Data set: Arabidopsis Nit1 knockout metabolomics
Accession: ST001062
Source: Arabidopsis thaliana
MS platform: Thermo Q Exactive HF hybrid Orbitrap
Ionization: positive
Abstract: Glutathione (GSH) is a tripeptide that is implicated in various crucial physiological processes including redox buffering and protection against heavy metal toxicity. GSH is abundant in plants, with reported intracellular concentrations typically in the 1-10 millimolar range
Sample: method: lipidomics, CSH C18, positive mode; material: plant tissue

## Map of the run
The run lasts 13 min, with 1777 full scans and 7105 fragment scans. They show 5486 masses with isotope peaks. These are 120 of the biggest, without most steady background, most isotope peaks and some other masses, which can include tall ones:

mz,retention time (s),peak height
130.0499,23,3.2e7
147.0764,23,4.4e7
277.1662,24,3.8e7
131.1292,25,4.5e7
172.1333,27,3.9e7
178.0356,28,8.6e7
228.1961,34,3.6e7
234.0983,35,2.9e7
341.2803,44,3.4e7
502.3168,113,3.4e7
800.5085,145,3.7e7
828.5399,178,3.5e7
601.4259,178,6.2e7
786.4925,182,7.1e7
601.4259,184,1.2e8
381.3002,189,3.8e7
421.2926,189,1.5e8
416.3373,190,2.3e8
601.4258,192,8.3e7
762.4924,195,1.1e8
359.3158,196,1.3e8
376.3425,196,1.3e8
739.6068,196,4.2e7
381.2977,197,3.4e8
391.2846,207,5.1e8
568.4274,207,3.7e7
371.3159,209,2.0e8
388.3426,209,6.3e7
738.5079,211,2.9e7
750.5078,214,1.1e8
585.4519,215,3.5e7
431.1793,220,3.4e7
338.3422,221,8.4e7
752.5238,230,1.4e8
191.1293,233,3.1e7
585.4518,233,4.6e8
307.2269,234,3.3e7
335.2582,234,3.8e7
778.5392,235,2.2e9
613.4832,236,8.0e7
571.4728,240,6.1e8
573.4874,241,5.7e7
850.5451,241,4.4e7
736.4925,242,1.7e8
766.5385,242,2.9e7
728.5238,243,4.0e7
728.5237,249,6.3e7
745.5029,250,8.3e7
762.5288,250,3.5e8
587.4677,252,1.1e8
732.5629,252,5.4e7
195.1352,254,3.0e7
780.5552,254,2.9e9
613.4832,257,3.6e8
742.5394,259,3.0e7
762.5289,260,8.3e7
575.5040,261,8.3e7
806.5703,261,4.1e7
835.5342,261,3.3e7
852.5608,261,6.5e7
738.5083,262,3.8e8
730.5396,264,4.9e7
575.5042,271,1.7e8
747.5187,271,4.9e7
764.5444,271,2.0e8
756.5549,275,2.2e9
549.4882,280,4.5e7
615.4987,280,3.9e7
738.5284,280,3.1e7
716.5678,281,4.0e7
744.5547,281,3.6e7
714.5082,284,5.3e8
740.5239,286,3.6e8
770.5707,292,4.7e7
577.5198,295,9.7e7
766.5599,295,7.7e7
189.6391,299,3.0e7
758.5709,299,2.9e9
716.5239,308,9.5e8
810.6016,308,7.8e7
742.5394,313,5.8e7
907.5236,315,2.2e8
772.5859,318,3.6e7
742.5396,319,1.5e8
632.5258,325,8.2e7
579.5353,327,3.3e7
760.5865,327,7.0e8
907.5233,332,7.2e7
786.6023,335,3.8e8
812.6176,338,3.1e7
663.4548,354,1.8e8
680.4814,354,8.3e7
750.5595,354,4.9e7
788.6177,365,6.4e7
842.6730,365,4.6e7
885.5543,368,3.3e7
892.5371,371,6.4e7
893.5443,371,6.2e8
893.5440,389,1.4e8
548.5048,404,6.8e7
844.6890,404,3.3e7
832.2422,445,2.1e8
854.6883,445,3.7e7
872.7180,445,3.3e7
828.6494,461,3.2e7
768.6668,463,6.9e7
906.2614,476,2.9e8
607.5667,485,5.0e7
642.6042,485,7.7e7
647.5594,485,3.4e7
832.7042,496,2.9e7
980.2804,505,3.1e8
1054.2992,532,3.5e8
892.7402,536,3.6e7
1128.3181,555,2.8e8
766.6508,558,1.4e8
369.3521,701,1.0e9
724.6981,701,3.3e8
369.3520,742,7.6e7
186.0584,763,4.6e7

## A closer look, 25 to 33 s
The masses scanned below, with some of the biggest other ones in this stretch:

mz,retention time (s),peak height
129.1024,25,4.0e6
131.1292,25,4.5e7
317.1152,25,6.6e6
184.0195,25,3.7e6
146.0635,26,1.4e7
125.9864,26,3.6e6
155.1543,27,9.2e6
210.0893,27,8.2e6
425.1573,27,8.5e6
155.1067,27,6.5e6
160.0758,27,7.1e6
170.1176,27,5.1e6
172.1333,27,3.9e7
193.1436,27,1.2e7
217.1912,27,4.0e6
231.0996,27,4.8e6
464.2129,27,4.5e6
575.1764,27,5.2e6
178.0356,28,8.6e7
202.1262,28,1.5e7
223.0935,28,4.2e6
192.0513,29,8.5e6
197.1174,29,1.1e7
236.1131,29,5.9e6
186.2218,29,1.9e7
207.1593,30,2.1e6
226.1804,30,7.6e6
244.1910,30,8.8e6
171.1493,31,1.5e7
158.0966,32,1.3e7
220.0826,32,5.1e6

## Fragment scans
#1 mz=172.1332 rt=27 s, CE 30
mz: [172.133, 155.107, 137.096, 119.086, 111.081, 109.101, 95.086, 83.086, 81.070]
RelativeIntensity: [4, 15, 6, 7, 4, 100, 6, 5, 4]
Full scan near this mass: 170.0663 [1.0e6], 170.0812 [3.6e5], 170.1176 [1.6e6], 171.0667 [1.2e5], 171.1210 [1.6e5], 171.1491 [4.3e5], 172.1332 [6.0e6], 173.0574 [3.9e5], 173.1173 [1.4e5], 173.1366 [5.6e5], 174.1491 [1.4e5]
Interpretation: Likely formula C9H14O2 ([M+NH4]+, ion C9H18NO2+).
Annotated peaks:
81.070 C6H9+ (C3H9NO2 lost)
83.086 C6H11+ (C3H7NO2 lost)
95.086 C7H11+ (C2H7NO2 lost)
109.101 C8H13+ (CH5NO2 lost)
119.086 C9H11+ (2 H2O + NH3 lost)
137.096 C9H13O+ (H2O + NH3 lost)
155.107 C9H15O2+ (NH3 lost)
172.133 precursor

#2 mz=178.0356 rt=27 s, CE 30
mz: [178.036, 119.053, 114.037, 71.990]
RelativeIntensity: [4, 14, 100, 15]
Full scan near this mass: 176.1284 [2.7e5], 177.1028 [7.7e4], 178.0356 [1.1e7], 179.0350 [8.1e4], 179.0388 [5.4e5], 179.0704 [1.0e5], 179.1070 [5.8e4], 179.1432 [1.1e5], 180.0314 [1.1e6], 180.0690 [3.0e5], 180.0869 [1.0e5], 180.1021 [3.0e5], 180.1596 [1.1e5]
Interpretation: Ion formula C6H12NOS2+; adduct and structure open. Likely class: Sulfoxides.
Annotated peaks:
71.990 C2H2NS+
114.037 C5H8NS+ (CH4OS lost)
119.053 C5H11OS+ (CHNS lost)
178.036 precursor

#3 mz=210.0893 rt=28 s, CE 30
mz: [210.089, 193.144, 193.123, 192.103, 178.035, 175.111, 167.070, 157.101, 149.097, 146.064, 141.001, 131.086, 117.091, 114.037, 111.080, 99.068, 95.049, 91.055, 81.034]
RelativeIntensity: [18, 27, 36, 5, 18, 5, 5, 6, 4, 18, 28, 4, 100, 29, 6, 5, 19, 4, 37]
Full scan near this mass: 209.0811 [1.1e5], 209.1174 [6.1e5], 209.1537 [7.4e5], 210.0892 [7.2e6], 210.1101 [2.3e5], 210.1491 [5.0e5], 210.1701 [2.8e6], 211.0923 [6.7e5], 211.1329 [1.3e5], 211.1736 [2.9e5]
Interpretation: Ion formula C9H17KNO2+; adduct and structure open. This ion alone may not settle the call.

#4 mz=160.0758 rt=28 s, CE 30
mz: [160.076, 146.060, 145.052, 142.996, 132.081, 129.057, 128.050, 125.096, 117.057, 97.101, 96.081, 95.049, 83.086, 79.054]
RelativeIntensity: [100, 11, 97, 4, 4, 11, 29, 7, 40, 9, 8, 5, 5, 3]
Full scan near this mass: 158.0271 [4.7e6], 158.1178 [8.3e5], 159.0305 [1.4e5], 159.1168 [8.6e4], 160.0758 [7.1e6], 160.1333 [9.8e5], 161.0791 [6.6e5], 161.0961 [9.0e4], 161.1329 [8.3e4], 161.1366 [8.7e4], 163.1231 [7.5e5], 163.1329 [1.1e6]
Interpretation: Ion formula C10H10NO+; adduct and structure open.
Annotated peaks:
95.049 C6H7O+ (C4H3N lost)
117.057 C8H7N+•
128.050 C9H6N+ (CH4O lost)
129.057 C9H7N+•
132.081 C9H10N+ (CO lost)
145.052 C9H7NO+•
146.060 C9H8NO+ (CH2 lost)

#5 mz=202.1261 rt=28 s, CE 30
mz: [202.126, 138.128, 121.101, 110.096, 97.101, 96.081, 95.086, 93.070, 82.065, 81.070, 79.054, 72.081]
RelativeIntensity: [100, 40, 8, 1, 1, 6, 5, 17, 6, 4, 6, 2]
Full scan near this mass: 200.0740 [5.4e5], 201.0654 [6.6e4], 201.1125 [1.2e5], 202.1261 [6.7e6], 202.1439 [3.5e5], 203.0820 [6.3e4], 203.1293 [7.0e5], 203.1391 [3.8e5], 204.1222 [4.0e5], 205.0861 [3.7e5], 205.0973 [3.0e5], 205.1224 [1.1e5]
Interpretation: Putatively 9-methanesulfinylnonanenitrile (C10H19NOS, [M+H]+): CS(=O)CCCCCCCCC#N. (Organosulfur compounds > Sulfoxides).
Annotated peaks:
79.054 C6H7+
81.070 C6H9+
82.065 C5H8N+ from *CCCCC#N
93.070 C7H9+
95.086 C7H11+
96.081 C6H10N+ from *CCCCCC#N
121.101 C9H13+
138.128 C9H16N+ from *CCCCCCCCC#N
202.126 precursor

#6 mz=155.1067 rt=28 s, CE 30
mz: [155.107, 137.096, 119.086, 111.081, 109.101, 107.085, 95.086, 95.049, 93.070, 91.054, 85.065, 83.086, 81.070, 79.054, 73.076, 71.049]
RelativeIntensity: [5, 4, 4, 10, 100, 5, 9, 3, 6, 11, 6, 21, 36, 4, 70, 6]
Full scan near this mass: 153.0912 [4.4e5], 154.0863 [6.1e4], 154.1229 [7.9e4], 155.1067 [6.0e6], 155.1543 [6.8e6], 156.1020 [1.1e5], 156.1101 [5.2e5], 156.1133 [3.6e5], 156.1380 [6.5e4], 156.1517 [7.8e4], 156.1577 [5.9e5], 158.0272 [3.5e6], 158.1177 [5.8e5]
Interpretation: Elutes with scan 1, and together they fit one molecule, C9H14O2, as [M+NH4]+ there and [M+H]+ here. So this ion is probably C9H15O2+.
Annotated peaks:
71.049 C4H7O+ (C5H8O lost)
79.054 C6H7+ (C3H8O2 lost)
81.070 C6H9+ (C3H6O2 lost)
83.086 C6H11+ (C3H4O2 lost)
85.065 C5H9O+ (C4H6O lost)
91.054 C7H7+
93.070 C7H9+ (C2H6O2 lost)
95.086 C7H11+ (C2H4O2 lost)
107.085 C8H11+ (CH4O2 lost)
109.101 C8H13+ (CH2O2 lost)
111.081 C7H11O+ (C2H4O lost)
137.096 C9H13O+ (H2O lost)
155.107 precursor

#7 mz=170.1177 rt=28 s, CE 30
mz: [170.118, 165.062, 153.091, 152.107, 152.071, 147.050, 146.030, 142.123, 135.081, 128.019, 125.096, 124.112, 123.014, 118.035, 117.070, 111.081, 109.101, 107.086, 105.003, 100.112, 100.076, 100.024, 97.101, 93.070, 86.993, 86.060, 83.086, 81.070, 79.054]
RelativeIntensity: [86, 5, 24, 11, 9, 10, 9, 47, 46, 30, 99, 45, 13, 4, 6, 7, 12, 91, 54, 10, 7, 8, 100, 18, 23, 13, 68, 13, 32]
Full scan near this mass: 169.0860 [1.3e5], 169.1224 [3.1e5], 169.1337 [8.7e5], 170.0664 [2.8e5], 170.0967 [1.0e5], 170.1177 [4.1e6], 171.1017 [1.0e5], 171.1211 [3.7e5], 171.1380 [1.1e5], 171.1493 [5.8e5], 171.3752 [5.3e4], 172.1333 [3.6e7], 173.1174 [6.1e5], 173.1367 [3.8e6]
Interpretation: Ion formula C9H16NO2+; adduct and structure open.
Annotated peaks:
79.054 C6H7+ (C3H9NO2 lost)
81.070 C6H9+ (C3H7NO2 lost)
83.086 C6H11+ (C3H5NO2 lost)
86.060 C4H8NO+ (C5H8O lost)
93.070 C7H9+ (C2H7NO2 lost)
97.101 C7H13+ (C2H3NO2 lost)
100.076 C5H10NO+ (C4H6O lost)
100.112 C6H14N+ (C3H2O2 lost)
107.086 C8H11+ (CH5NO2 lost)
109.101 C8H13+ (CH3NO2 lost)
111.081 C7H11O+ (C2H5NO lost)
117.070 C9H9+ (2 H2O + NH3 lost)
124.112 C8H14N+ (CH2O2 lost)
125.096 C8H13O+ (CH3NO lost)
135.081 C9H11O+ (H2O + NH3 lost)
142.123 C8H16NO+ (CO lost)
152.107 C9H14NO+ (H2O lost)
153.091 C9H13O2+ (NH3 lost)
170.118 precursor
Possible structures for C9H17NO3 [M+H-H2O]+ (probability):
9-amino-9-oxononanoic acid, NC(=O)CCCCCCCC(=O)O: 10%
none of these: 90%

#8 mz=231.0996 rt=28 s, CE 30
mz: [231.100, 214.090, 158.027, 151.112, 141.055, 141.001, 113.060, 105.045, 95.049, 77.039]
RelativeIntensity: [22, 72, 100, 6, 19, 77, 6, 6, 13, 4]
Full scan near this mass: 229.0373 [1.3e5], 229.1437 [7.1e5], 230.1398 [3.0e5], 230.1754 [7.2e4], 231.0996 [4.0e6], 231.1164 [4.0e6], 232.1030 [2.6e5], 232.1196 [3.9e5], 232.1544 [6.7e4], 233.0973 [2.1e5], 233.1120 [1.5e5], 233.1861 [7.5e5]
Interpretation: Ion formula C9H20KO4+; adduct and structure open. This ion alone may not settle the call. Some main peaks are unassigned, so the spectrum may be mixed. The spectrum may be mixed.

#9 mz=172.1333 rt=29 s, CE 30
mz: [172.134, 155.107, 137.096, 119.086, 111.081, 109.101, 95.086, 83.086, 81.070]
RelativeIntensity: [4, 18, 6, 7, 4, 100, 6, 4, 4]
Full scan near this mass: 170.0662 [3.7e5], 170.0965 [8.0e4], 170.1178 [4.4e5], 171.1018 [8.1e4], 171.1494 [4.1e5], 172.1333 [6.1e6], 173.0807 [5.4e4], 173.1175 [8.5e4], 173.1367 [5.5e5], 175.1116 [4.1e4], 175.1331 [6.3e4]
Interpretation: Likely formula C9H14O2 ([M+NH4]+, ion C9H18NO2+).
Annotated peaks:
81.070 C6H9+ (C3H9NO2 lost)
83.086 C6H11+ (C3H7NO2 lost)
95.086 C7H11+ (C2H7NO2 lost)
109.101 C8H13+ (CH5NO2 lost)
119.086 C9H11+ (2 H2O + NH3 lost)
137.096 C9H13O+ (H2O + NH3 lost)
155.107 C9H15O2+ (NH3 lost)
172.134 precursor

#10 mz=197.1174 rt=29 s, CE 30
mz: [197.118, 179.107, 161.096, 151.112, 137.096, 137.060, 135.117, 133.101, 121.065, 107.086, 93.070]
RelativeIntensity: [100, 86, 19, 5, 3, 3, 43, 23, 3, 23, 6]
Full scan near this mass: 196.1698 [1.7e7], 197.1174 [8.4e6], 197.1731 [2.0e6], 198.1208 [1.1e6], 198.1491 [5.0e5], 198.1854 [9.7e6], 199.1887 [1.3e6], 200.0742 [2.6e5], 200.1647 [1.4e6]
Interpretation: Loliolide, C11H16O3, [M+H]+, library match (level 2). SMILES CC1(C)CC(O)CC2(C)OC(=O)C=C12. Belongs to Organoheterocyclic compounds > Benzofurans.
Annotated peaks:
93.070 C7H9+
107.086 C8H11+ (C3H6O3 lost)
121.065 C8H9O+ (C3H8O2 lost)
133.101 C10H13+ (CH2O2 + H2O lost)
135.117 C10H15+ (CH2O3 lost)
137.060 C8H9O2+ (C3H8O lost)
137.096 C9H13O+ (C2H4O2 lost)
151.112 C10H15O+ (CH2O2 lost)
161.096 C11H13O+ (2 H2O lost)
179.107 C11H15O2+ (H2O lost)
197.118 precursor

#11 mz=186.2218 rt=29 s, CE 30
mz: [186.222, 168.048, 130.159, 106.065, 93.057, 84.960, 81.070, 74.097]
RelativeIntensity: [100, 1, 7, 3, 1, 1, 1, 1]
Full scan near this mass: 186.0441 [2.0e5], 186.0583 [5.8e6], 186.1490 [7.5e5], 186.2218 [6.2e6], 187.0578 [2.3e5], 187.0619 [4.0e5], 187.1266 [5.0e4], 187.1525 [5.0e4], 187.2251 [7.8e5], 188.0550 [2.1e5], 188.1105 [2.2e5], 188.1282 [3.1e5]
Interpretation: Ion formula C12H28N+; adduct and structure open. Likely class: Organonitrogen compounds.
Annotated peaks:
74.097 C4H12N+
130.159 C8H20N+ (C4H8 lost)
186.222 precursor

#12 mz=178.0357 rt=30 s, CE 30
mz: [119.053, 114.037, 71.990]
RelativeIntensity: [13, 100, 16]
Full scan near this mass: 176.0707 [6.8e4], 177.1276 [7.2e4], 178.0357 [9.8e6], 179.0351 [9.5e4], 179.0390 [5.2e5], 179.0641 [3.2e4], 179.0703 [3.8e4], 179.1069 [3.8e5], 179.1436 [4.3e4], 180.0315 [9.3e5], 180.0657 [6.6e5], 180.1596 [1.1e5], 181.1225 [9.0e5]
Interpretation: C6H11NOS2, seen as [M+H]+; assigned to sulforaphane, C[S+]([O-])CCCCN=C=S. Likely class: Sulfoxides.
Annotated peaks:
71.990 C2H2NS+
114.037 C5H8NS+ from *CCCCN=C=S
119.053 C5H11OS+ from *CCCC[S+](C)[O-]
Possible structures for C6H11NOS2 [M+H]+ (probability):
sulforaphane, C[S+]([O-])CCCCN=C=S: 92%
none of these: 8%

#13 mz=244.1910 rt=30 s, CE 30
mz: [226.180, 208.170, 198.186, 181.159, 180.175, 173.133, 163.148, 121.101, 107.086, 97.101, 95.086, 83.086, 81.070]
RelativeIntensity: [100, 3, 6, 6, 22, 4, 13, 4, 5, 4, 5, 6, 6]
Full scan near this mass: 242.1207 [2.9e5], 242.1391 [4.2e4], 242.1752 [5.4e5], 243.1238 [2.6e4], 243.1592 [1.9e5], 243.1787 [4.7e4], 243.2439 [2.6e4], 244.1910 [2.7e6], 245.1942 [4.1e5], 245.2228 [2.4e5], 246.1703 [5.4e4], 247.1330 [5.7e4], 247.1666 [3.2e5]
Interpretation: Likely formula C13H25NO3 ([M+H]+, ion C13H26NO3+).
Annotated peaks:
81.070 C6H9+
83.086 C6H11+
95.086 C7H11+
97.101 C7H13+
107.086 C8H11+
163.148 C12H19+
180.175 C12H22N+ (CH2O2 + H2O lost)
181.159 C12H21O+ (CH5NO2 lost)
198.186 C12H24NO+ (CH2O2 lost)
226.180 C13H24NO2+ (H2O lost)
Possible structures for C13H25NO3 [M+H]+ (probability):
13-amino-13-oxotridecanoic acid, NC(=O)CCCCCCCCCCCC(=O)O (in silico): 21%
none of these: 79%

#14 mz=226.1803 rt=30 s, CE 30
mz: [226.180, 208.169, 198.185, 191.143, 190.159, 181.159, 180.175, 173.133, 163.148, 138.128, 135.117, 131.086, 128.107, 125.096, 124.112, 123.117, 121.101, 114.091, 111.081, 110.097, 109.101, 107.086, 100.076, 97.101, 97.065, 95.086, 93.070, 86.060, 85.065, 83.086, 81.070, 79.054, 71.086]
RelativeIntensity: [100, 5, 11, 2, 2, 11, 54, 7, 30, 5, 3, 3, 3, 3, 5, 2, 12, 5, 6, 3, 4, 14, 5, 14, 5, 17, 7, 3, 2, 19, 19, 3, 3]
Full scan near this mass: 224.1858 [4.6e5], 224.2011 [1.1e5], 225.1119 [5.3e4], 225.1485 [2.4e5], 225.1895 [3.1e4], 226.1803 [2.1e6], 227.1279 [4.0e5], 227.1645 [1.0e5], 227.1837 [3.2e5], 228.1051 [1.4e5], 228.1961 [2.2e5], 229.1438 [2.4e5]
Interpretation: Elutes with scan 13, and the two masses fit one molecule, C13H25NO3, as [M+H]+ there and [M+H-H2O]+ here. That would make the ion C13H24NO2+.
Annotated peaks:
79.054 C6H7+
81.070 C6H9+
83.086 C6H11+
85.065 C5H9O+
93.070 C7H9+
95.086 C7H11+
97.065 C6H9O+
97.101 C7H13+
100.076 C5H10NO+
107.086 C8H11+
109.101 C8H13+
110.097 C7H12N+
111.081 C7H11O+
114.091 C6H12NO+
121.101 C9H13+
123.117 C9H15+
124.112 C8H14N+
125.096 C8H13O+
128.107 C7H14NO+ (C6H10O lost)
131.086 C10H11+
135.117 C10H15+ (C3H9NO2 lost)
138.128 C9H16N+ (C4H8O2 lost)
163.148 C12H19+ (CH5NO2 lost)
173.133 C13H17+ (2 H2O + NH3 lost)
180.175 C12H22N+ (CH2O2 lost)
181.159 C12H21O+ (CH3NO lost)
190.159 C13H20N+ (2 H2O lost)
191.143 C13H19O+ (H2O + NH3 lost)
208.169 C13H22NO+ (H2O lost)
226.180 precursor

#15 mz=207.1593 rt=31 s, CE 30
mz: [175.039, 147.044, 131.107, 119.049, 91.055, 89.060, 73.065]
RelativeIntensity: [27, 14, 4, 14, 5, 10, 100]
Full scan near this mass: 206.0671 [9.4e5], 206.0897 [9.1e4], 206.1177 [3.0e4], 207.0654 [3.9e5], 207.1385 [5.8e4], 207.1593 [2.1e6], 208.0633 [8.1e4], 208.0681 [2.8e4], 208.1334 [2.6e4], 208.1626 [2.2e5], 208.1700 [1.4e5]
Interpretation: Likely formula C10H22O4 ([M+H]+, ion C10H23O4+). Likely class: Organooxygen compounds.
Annotated peaks:
73.065 C4H9O+
89.060 C4H9O2+
91.055 C7H7+
131.107 C7H15O2+ (C3H8O2 lost)

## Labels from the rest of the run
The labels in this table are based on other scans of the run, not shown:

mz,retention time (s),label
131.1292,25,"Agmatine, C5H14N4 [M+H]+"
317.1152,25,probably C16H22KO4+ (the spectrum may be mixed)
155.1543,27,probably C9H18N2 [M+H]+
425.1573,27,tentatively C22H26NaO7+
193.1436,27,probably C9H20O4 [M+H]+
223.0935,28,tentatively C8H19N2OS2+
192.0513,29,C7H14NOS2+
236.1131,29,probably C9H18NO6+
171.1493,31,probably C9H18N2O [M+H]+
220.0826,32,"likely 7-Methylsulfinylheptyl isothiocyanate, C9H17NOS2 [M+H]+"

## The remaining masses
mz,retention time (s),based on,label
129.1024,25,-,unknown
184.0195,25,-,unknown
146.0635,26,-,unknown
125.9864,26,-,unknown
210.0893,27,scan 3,probably C9H17KNO2+
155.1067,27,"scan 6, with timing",probably [M+H]+ of the molecule that gives 172.1333 (C9H14O2)
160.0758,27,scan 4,C10H10NO+
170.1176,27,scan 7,C9H16NO2+
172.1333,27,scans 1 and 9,probably C9H14O2 [M+NH4]+
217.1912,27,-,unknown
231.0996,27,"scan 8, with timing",probably [M+K]+ of the molecule that gives 193.1436 (C9H20O4)
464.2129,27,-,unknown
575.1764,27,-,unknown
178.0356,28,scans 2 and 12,"sulforaphane, C6H11NOS2 [M+H]+"
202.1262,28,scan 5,"putatively 9-methanesulfinylnonanenitrile, C10H19NOS [M+H]+"
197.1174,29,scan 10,"putatively Loliolide, C11H16O3 [M+H]+"
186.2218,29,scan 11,C12H28N+
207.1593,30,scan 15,probably C10H22O4 [M+H]+
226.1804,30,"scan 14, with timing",probably [M+H-H2O]+ of the molecule that gives 244.1910 (C13H25NO3)
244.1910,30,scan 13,probably C13H25NO3 [M+H]+
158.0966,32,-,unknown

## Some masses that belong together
- At 27 s, 2 masses probably come from one molecule, C9H14O2: 172.1333 [M+NH4]+ and 155.1067 [M+H]+.
- At 27 s, 2 masses probably come from one molecule, C9H20O4: 193.1436 [M+H]+ and 231.0996 [M+K]+.
- At 30 s, 2 masses probably come from one molecule, C13H25NO3: 244.1910 [M+H]+ and 226.1804 [M+H-H2O]+.